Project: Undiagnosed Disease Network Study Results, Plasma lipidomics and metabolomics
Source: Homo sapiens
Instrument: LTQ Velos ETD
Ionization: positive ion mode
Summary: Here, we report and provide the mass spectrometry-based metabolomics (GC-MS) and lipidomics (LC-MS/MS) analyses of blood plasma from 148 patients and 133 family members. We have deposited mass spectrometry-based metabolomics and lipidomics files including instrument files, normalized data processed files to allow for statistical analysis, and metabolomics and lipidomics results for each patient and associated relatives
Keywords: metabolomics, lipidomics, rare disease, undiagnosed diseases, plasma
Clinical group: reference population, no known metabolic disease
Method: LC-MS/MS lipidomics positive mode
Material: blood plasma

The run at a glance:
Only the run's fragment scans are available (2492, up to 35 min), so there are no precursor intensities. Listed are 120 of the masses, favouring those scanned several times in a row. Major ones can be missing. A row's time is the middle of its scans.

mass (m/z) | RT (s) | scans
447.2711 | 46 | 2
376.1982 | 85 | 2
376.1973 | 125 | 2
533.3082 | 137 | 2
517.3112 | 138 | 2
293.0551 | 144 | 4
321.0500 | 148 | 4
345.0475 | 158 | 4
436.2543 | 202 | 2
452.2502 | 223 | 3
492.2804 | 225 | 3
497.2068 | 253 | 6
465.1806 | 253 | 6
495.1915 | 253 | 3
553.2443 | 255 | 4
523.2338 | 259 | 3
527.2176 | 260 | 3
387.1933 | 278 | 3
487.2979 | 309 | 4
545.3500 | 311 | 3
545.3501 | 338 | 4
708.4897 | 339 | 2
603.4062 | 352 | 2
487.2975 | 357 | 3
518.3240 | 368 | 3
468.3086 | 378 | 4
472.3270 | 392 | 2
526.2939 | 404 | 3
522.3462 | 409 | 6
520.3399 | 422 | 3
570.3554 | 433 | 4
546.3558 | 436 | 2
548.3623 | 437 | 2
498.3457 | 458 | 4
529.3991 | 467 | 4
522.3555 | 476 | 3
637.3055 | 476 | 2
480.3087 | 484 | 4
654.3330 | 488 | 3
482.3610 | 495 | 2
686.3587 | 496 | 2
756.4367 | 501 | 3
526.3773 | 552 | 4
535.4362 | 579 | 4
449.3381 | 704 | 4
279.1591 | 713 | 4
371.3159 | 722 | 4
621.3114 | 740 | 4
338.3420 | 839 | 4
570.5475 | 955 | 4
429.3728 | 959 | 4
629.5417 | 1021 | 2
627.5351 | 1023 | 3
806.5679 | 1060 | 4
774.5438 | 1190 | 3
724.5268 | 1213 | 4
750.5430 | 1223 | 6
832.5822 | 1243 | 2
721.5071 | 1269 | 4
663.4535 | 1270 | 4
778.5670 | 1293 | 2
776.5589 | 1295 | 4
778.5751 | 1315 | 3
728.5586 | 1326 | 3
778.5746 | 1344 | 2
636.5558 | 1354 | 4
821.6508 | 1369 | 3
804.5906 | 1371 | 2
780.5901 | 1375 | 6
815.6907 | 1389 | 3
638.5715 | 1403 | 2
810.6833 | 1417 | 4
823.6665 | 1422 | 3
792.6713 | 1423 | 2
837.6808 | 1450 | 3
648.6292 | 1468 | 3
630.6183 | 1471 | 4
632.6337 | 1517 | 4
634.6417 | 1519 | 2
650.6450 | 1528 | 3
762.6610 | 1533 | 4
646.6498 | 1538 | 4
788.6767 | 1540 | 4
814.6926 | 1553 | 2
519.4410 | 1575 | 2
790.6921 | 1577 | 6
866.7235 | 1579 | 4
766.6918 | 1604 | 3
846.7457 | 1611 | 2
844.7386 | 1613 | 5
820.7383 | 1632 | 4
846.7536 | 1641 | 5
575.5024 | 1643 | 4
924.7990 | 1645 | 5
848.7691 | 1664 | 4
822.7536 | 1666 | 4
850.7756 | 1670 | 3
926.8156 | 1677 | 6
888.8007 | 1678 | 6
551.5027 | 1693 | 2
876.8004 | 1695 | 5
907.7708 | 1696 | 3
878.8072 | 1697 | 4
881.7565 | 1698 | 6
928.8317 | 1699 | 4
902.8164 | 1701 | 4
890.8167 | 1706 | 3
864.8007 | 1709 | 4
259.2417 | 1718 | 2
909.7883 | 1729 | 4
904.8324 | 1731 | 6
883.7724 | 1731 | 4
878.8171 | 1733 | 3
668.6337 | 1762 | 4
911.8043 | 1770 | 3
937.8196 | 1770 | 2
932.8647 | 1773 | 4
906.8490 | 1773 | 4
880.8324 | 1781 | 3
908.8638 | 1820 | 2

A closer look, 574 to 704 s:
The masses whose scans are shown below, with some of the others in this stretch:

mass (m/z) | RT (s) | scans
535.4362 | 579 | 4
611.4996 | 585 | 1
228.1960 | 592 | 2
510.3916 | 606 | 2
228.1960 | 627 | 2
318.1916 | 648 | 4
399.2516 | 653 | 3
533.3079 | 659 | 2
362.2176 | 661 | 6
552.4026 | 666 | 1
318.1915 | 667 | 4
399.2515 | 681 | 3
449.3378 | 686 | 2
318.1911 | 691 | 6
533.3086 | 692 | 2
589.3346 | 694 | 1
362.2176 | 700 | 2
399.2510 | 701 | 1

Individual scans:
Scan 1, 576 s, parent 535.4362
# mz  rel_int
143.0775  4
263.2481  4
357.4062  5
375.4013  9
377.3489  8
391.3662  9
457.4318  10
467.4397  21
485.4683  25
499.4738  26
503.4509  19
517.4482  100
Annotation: Best ion formula, uncertain: C33H59O5+. A better scan would help confirm this. Much of the strong signal is not assigned to this ion.

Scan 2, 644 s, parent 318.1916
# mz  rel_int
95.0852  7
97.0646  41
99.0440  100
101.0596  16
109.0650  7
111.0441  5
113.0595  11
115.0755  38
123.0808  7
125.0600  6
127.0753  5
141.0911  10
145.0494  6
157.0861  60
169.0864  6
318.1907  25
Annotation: Composition C15H28NO6+; not identified further.
Annotated peaks: 95.0852 = C7H11+; 97.0646 = C6H9O+; 99.0440 = C5H7O2+; 101.0596 = C5H9O2+; 109.0650 = C7H9O+; 111.0441 = C6H7O2+; 113.0595 = C6H9O2+; 115.0755 = C6H11O2+; 123.0808 = C8H11O+ (C7H17NO5 lost); 125.0600 = C7H9O2+ (C8H19NO4 lost); 127.0753 = C7H11O2+ (C8H17NO4 lost); 141.0911 = C8H13O2+ (C7H15NO4 lost); 145.0494 = C6H9O4+ (C9H19NO2 lost); 157.0861 = C8H13O3+ (C7H15NO3 lost); 169.0864 = C9H13O3+ (C6H15NO3 lost); 318.1907 = C15H28NO6+ precursor

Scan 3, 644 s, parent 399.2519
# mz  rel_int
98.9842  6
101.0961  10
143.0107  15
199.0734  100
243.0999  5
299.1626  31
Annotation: Level 2: Tri(butoxyethyl)phosphate | C18H39O7P | [M+H]+ | CCCCOCCOP(=O)(OCCOCCCC)OCCOCCCC. Compound class: Organic acids and derivatives / Organic phosphoric acids and derivatives.
Annotated peaks: 98.9842 = H4O4P+; 101.0961 = C6H13O+ (piece *CCOCCCC); 143.0107 = C2H8O5P+; 199.0734 = C6H16O5P+; 243.0999 = C8H20O6P+ (C10H20O lost); 299.1626 = C12H28O6P+ (piece *OP(=O)(OCCOCCCC)OCCOCCCC)

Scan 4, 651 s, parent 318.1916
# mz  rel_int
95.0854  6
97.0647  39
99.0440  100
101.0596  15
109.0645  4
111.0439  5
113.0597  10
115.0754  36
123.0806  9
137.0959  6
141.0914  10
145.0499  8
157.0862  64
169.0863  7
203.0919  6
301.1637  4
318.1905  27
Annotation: Composition C15H28NO6+; not identified further.
Annotated peaks: 95.0854 = C7H11+; 97.0647 = C6H9O+; 99.0440 = C5H7O2+; 101.0596 = C5H9O2+; 109.0645 = C7H9O+; 111.0439 = C6H7O2+; 113.0597 = C6H9O2+; 115.0754 = C6H11O2+; 123.0806 = C8H11O+ (C7H17NO5 lost); 137.0959 = C9H13O+ (C6H15NO5 lost); 141.0914 = C8H13O2+ (C7H15NO4 lost); 145.0499 = C6H9O4+ (C9H19NO2 lost); 157.0862 = C8H13O3+ (C7H15NO3 lost); 169.0863 = C9H13O3+ (C6H15NO3 lost); 203.0919 = C9H15O5+ (C6H13NO lost); 301.1637 = C15H25O6+ (NH3 lost); 318.1905 = C15H28NO6+ precursor

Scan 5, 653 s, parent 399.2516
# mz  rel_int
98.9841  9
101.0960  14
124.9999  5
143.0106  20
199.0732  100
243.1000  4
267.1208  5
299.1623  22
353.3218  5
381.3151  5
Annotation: Tentative: Tri(butoxyethyl)phosphate (C18H39O7P, [M+H]+), CCCCOCCOP(=O)(OCCOCCCC)OCCOCCCC, or a close isomer. Belongs to Organic acids and derivatives / Organic phosphoric acids and derivatives.
Annotated peaks: 98.9841 = H4O4P+; 101.0960 = C6H13O+; 124.9999 = C2H6O4P+; 143.0106 = C2H8O5P+; 199.0732 = C6H16O5P+; 243.1000 = C8H20O6P+ (C10H20O lost); 299.1623 = C12H28O6P+ (C6H12O lost)

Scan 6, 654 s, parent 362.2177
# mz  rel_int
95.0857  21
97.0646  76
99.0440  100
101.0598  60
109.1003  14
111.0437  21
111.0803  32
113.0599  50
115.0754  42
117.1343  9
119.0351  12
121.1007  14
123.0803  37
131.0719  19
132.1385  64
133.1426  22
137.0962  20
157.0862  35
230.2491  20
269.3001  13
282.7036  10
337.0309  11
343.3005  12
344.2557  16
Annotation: Composition C17H32NO7+; not identified further.
Annotated peaks: 95.0857 = C7H11+; 97.0646 = C6H9O+; 99.0440 = C5H7O2+; 101.0598 = C5H9O2+; 109.1003 = C8H13+; 111.0437 = C6H7O2+; 111.0803 = C7H11O+; 113.0599 = C6H9O2+; 115.0754 = C6H11O2+; 121.1007 = C9H13+; 123.0803 = C8H11O+; 137.0962 = C9H13O+; 157.0862 = C8H13O3+; 230.2491 = C14H32NO+ (C3O6 lost)

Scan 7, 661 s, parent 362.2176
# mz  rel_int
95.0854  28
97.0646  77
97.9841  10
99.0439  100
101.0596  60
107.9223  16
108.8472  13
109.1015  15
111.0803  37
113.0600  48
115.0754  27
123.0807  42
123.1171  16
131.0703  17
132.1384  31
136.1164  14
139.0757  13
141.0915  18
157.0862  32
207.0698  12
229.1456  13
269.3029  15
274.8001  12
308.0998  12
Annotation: Composition C17H32NO7+; not identified further.
Annotated peaks: 95.0854 = C7H11+; 97.0646 = C6H9O+; 99.0439 = C5H7O2+; 101.0596 = C5H9O2+; 109.1015 = C8H13+; 111.0803 = C7H11O+; 113.0600 = C6H9O2+; 115.0754 = C6H11O2+; 123.0807 = C8H11O+; 123.1171 = C9H15+; 131.0703 = C6H11O3+; 139.0757 = C8H11O2+; 141.0915 = C8H13O2+; 157.0862 = C8H13O3+; 229.1456 = C15H19NO+•

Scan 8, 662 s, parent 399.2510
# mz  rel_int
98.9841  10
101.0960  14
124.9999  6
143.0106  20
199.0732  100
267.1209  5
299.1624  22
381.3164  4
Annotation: Tentative: Tri(butoxyethyl)phosphate (C18H39O7P, [M+H]+), CCCCOCCOP(=O)(OCCOCCCC)OCCOCCCC, or a close isomer. Class: Organic phosphoric acids and derivatives.
Annotated peaks: 98.9841 = H4O4P+; 101.0960 = C6H13O+; 124.9999 = C2H6O4P+; 143.0106 = C2H8O5P+; 199.0732 = C6H16O5P+; 299.1624 = C12H28O6P+ (C6H12O lost)

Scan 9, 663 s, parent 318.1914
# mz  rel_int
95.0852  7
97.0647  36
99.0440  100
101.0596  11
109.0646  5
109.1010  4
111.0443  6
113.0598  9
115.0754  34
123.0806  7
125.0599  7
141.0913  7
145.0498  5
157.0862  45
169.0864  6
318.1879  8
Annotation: Ion C15H28NO6+, likely [M+NH4]+ of C15H24O6; structure open.
Annotated peaks: 95.0852 = C7H11+; 97.0647 = C6H9O+; 99.0440 = C5H7O2+; 101.0596 = C5H9O2+; 109.0646 = C7H9O+; 109.1010 = C8H13+; 111.0443 = C6H7O2+; 113.0598 = C6H9O2+; 115.0754 = C6H11O2+; 123.0806 = C8H11O+ (C7H17NO5 lost); 125.0599 = C7H9O2+ (C8H19NO4 lost); 141.0913 = C8H13O2+ (C7H15NO4 lost); 145.0498 = C6H9O4+ (C9H19NO2 lost); 157.0862 = C8H13O3+ (C7H15NO3 lost); 169.0864 = C9H13O3+ (C6H15NO3 lost); 318.1879 = C15H28NO6+ precursor

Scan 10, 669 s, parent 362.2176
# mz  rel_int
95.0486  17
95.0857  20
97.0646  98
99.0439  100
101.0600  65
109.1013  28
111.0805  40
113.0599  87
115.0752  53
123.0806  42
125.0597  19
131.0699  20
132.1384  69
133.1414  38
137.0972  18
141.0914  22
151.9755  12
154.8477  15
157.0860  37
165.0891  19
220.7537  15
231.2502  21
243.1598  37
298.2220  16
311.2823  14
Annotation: Composition C17H32NO7+; not identified further.
Annotated peaks: 95.0486 = C6H7O+; 95.0857 = C7H11+; 97.0646 = C6H9O+; 99.0439 = C5H7O2+; 101.0600 = C5H9O2+; 109.1013 = C8H13+; 111.0805 = C7H11O+; 113.0599 = C6H9O2+; 115.0752 = C6H11O2+; 123.0806 = C8H11O+; 125.0597 = C7H9O2+; 131.0699 = C6H11O3+; 137.0972 = C9H13O+; 141.0914 = C8H13O2+; 157.0860 = C8H13O3+; 243.1598 = C13H23O4+ (C4H9NO3 lost)

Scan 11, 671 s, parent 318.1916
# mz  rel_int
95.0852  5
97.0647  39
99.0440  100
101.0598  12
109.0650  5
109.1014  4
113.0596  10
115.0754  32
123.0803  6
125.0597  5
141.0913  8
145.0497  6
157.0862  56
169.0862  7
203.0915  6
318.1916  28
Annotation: Composition C15H28NO6+; not identified further.
Annotated peaks: 95.0852 = C7H11+; 97.0647 = C6H9O+; 99.0440 = C5H7O2+; 101.0598 = C5H9O2+; 109.0650 = C7H9O+; 109.1014 = C8H13+; 113.0596 = C6H9O2+; 115.0754 = C6H11O2+; 123.0803 = C8H11O+ (C7H17NO5 lost); 125.0597 = C7H9O2+ (C8H19NO4 lost); 141.0913 = C8H13O2+ (C7H15NO4 lost); 145.0497 = C6H9O4+ (C9H19NO2 lost); 157.0862 = C8H13O3+ (C7H15NO3 lost); 169.0862 = C9H13O3+ (C6H15NO3 lost); 203.0915 = C9H15O5+ (C6H13NO lost); 318.1916 = C15H28NO6+ precursor

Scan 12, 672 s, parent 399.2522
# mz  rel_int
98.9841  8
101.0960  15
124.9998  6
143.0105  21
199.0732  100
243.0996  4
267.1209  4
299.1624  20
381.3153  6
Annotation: C18H39O7P, [M+H]+: Tri(butoxyethyl)phosphate or an isomer (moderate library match). CCCCOCCOP(=O)(OCCOCCCC)OCCOCCCC. Class: Organic acids and derivatives / Organic phosphoric acids and derivatives.
Annotated peaks: 98.9841 = H4O4P+; 101.0960 = C6H13O+; 124.9998 = C2H6O4P+; 143.0105 = C2H8O5P+; 199.0732 = C6H16O5P+; 243.0996 = C8H20O6P+ (C10H20O lost); 299.1624 = C12H28O6P+ (C6H12O lost)

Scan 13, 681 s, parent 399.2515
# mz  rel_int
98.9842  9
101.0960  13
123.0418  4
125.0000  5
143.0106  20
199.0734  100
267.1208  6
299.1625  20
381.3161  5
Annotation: [M+H]+ of C18H39O7P. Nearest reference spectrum Tri(butoxyethyl)phosphate, C(COP(=O)(OCCOCCCC)OCCOCCCC)OCCCC; the fit is partial, so an isomer is as likely. Belongs to Organic acids and derivatives > Organic phosphoric acids and derivatives.
Annotated peaks: 98.9842 = H4O4P+; 101.0960 = C6H13O+; 125.0000 = C2H6O4P+; 143.0106 = C2H8O5P+; 199.0734 = C6H16O5P+; 299.1625 = C12H28O6P+ (C6H12O lost)

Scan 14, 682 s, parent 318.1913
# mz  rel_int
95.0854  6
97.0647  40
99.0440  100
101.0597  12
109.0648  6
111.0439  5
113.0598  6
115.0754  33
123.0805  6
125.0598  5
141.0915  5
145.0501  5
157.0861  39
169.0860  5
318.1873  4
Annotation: Ion C15H28NO6+, likely [M+NH4]+ of C15H24O6; structure open.
Annotated peaks: 95.0854 = C7H11+; 97.0647 = C6H9O+; 99.0440 = C5H7O2+; 101.0597 = C5H9O2+; 109.0648 = C7H9O+; 111.0439 = C6H7O2+; 113.0598 = C6H9O2+; 115.0754 = C6H11O2+; 123.0805 = C8H11O+ (C7H17NO5 lost); 125.0598 = C7H9O2+ (C8H19NO4 lost); 141.0915 = C8H13O2+ (C7H15NO4 lost); 145.0501 = C6H9O4+ (C9H19NO2 lost); 157.0861 = C8H13O3+ (C7H15NO3 lost); 169.0860 = C9H13O3+ (C6H15NO3 lost)

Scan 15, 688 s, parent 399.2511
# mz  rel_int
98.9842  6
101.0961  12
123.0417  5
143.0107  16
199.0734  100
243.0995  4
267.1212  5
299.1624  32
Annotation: Formula C18H39O7P, ion [M+H]+. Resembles Tri(butoxyethyl)phosphate (CCCCOCCOP(=O)(OCCOCCCC)OCCOCCCC) but not peak for peak; possibly an isomer. (Organic phosphoric acids and derivatives).
Annotated peaks: 98.9842 = H4O4P+; 101.0961 = C6H13O+; 143.0107 = C2H8O5P+; 199.0734 = C6H16O5P+; 243.0995 = C8H20O6P+ (C10H20O lost); 299.1624 = C12H28O6P+ (C6H12O lost)

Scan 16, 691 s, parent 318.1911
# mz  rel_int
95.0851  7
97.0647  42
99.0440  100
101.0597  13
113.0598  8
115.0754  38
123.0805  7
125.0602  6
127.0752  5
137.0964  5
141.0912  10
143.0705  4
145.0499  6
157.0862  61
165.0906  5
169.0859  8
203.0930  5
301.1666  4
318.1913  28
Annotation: Composition C15H28NO6+; not identified further.
Annotated peaks: 95.0851 = C7H11+; 97.0647 = C6H9O+; 99.0440 = C5H7O2+; 101.0597 = C5H9O2+; 113.0598 = C6H9O2+; 115.0754 = C6H11O2+; 123.0805 = C8H11O+ (C7H17NO5 lost); 125.0602 = C7H9O2+ (C8H19NO4 lost); 127.0752 = C7H11O2+ (C8H17NO4 lost); 137.0964 = C9H13O+ (C6H15NO5 lost); 141.0912 = C8H13O2+ (C7H15NO4 lost); 143.0705 = C7H11O3+ (C8H17NO3 lost); 145.0499 = C6H9O4+ (C9H19NO2 lost); 157.0862 = C8H13O3+ (C7H15NO3 lost); 165.0906 = C10H13O2+; 169.0859 = C9H13O3+ (C6H15NO3 lost); 318.1913 = C15H28NO6+ precursor

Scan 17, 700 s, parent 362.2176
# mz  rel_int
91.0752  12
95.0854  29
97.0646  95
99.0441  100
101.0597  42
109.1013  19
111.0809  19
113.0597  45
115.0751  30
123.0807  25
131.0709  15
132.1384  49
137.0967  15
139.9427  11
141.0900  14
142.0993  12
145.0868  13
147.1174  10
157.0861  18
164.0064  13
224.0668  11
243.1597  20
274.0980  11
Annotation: Composition C17H32NO7+; not identified further.
Annotated peaks: 91.0752 = C4H11O2+; 95.0854 = C7H11+; 97.0646 = C6H9O+; 99.0441 = C5H7O2+; 101.0597 = C5H9O2+; 109.1013 = C8H13+; 111.0809 = C7H11O+; 113.0597 = C6H9O2+; 115.0751 = C6H11O2+; 123.0807 = C8H11O+; 131.0709 = C6H11O3+; 137.0967 = C9H13O+; 145.0868 = C7H13O3+; 147.1174 = C11H15+; 157.0861 = C8H13O3+; 243.1597 = C13H23O4+ (C4H9NO3 lost)

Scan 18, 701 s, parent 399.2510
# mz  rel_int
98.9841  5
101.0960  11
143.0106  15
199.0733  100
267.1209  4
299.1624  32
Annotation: Level 2: Tri(butoxyethyl)phosphate | C18H39O7P | [M+H]+ | CCCCOCCOP(=O)(OCCOCCCC)OCCOCCCC. Compound class: Organic acids and derivatives / Organic phosphoric acids and derivatives.
Annotated peaks: 98.9841 = H4O4P+; 101.0960 = C6H13O+ (piece *CCOCCCC); 143.0106 = C2H8O5P+; 199.0733 = C6H16O5P+; 299.1624 = C12H28O6P+ (piece *OP(=O)(OCCOCCCC)OCCOCCCC)

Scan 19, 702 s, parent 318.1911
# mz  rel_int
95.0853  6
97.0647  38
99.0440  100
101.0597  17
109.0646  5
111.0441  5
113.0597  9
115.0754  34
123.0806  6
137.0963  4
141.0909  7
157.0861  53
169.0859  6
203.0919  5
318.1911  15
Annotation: Composition C15H28NO6+; not identified further.
Annotated peaks: 95.0853 = C7H11+; 97.0647 = C6H9O+; 99.0440 = C5H7O2+; 101.0597 = C5H9O2+; 109.0646 = C7H9O+; 111.0441 = C6H7O2+; 113.0597 = C6H9O2+; 115.0754 = C6H11O2+; 123.0806 = C8H11O+ (C7H17NO5 lost); 137.0963 = C9H13O+ (C6H15NO5 lost); 141.0909 = C8H13O2+ (C7H15NO4 lost); 157.0861 = C8H13O3+ (C7H15NO3 lost); 169.0859 = C9H13O3+ (C6H15NO3 lost); 203.0919 = C9H15O5+ (C6H13NO lost); 318.1911 = C15H28NO6+ precursor

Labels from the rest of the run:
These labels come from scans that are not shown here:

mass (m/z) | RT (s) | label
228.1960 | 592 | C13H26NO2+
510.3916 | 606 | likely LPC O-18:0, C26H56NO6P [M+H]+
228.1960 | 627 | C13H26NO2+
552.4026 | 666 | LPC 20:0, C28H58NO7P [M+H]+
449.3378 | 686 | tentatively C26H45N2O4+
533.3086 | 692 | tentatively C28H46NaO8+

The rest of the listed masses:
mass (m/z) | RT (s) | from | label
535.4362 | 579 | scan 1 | tentatively C33H59O5+ (the spectrum may be mixed)
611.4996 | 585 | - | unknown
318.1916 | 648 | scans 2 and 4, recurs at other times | C15H28NO6+ (perhaps background, or a peak's tail)
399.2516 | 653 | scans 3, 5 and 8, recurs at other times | putatively Tri(butoxyethyl)phosphate, C18H39O7P [M+H]+, usually a lab contaminant (perhaps background, or a peak's tail)
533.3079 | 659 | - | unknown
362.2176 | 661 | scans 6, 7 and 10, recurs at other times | C17H32NO7+ (perhaps background, or a peak's tail)
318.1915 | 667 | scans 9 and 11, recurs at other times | probably C15H24O6 [M+NH4]+ (perhaps background, or a peak's tail)
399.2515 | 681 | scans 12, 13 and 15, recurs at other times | tentatively Tri(butoxyethyl)phosphate or an isomer, C18H39O7P [M+H]+, usually a lab contaminant (perhaps background, or a peak's tail)
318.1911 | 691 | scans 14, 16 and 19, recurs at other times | probably C15H24O6 [M+NH4]+ (perhaps background, or a peak's tail)
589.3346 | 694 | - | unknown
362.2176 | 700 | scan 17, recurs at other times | C17H32NO7+ (perhaps background, or a peak's tail)
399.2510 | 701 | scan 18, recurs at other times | putatively Tri(butoxyethyl)phosphate, C18H39O7P [M+H]+, usually a lab contaminant (perhaps background, or a peak's tail)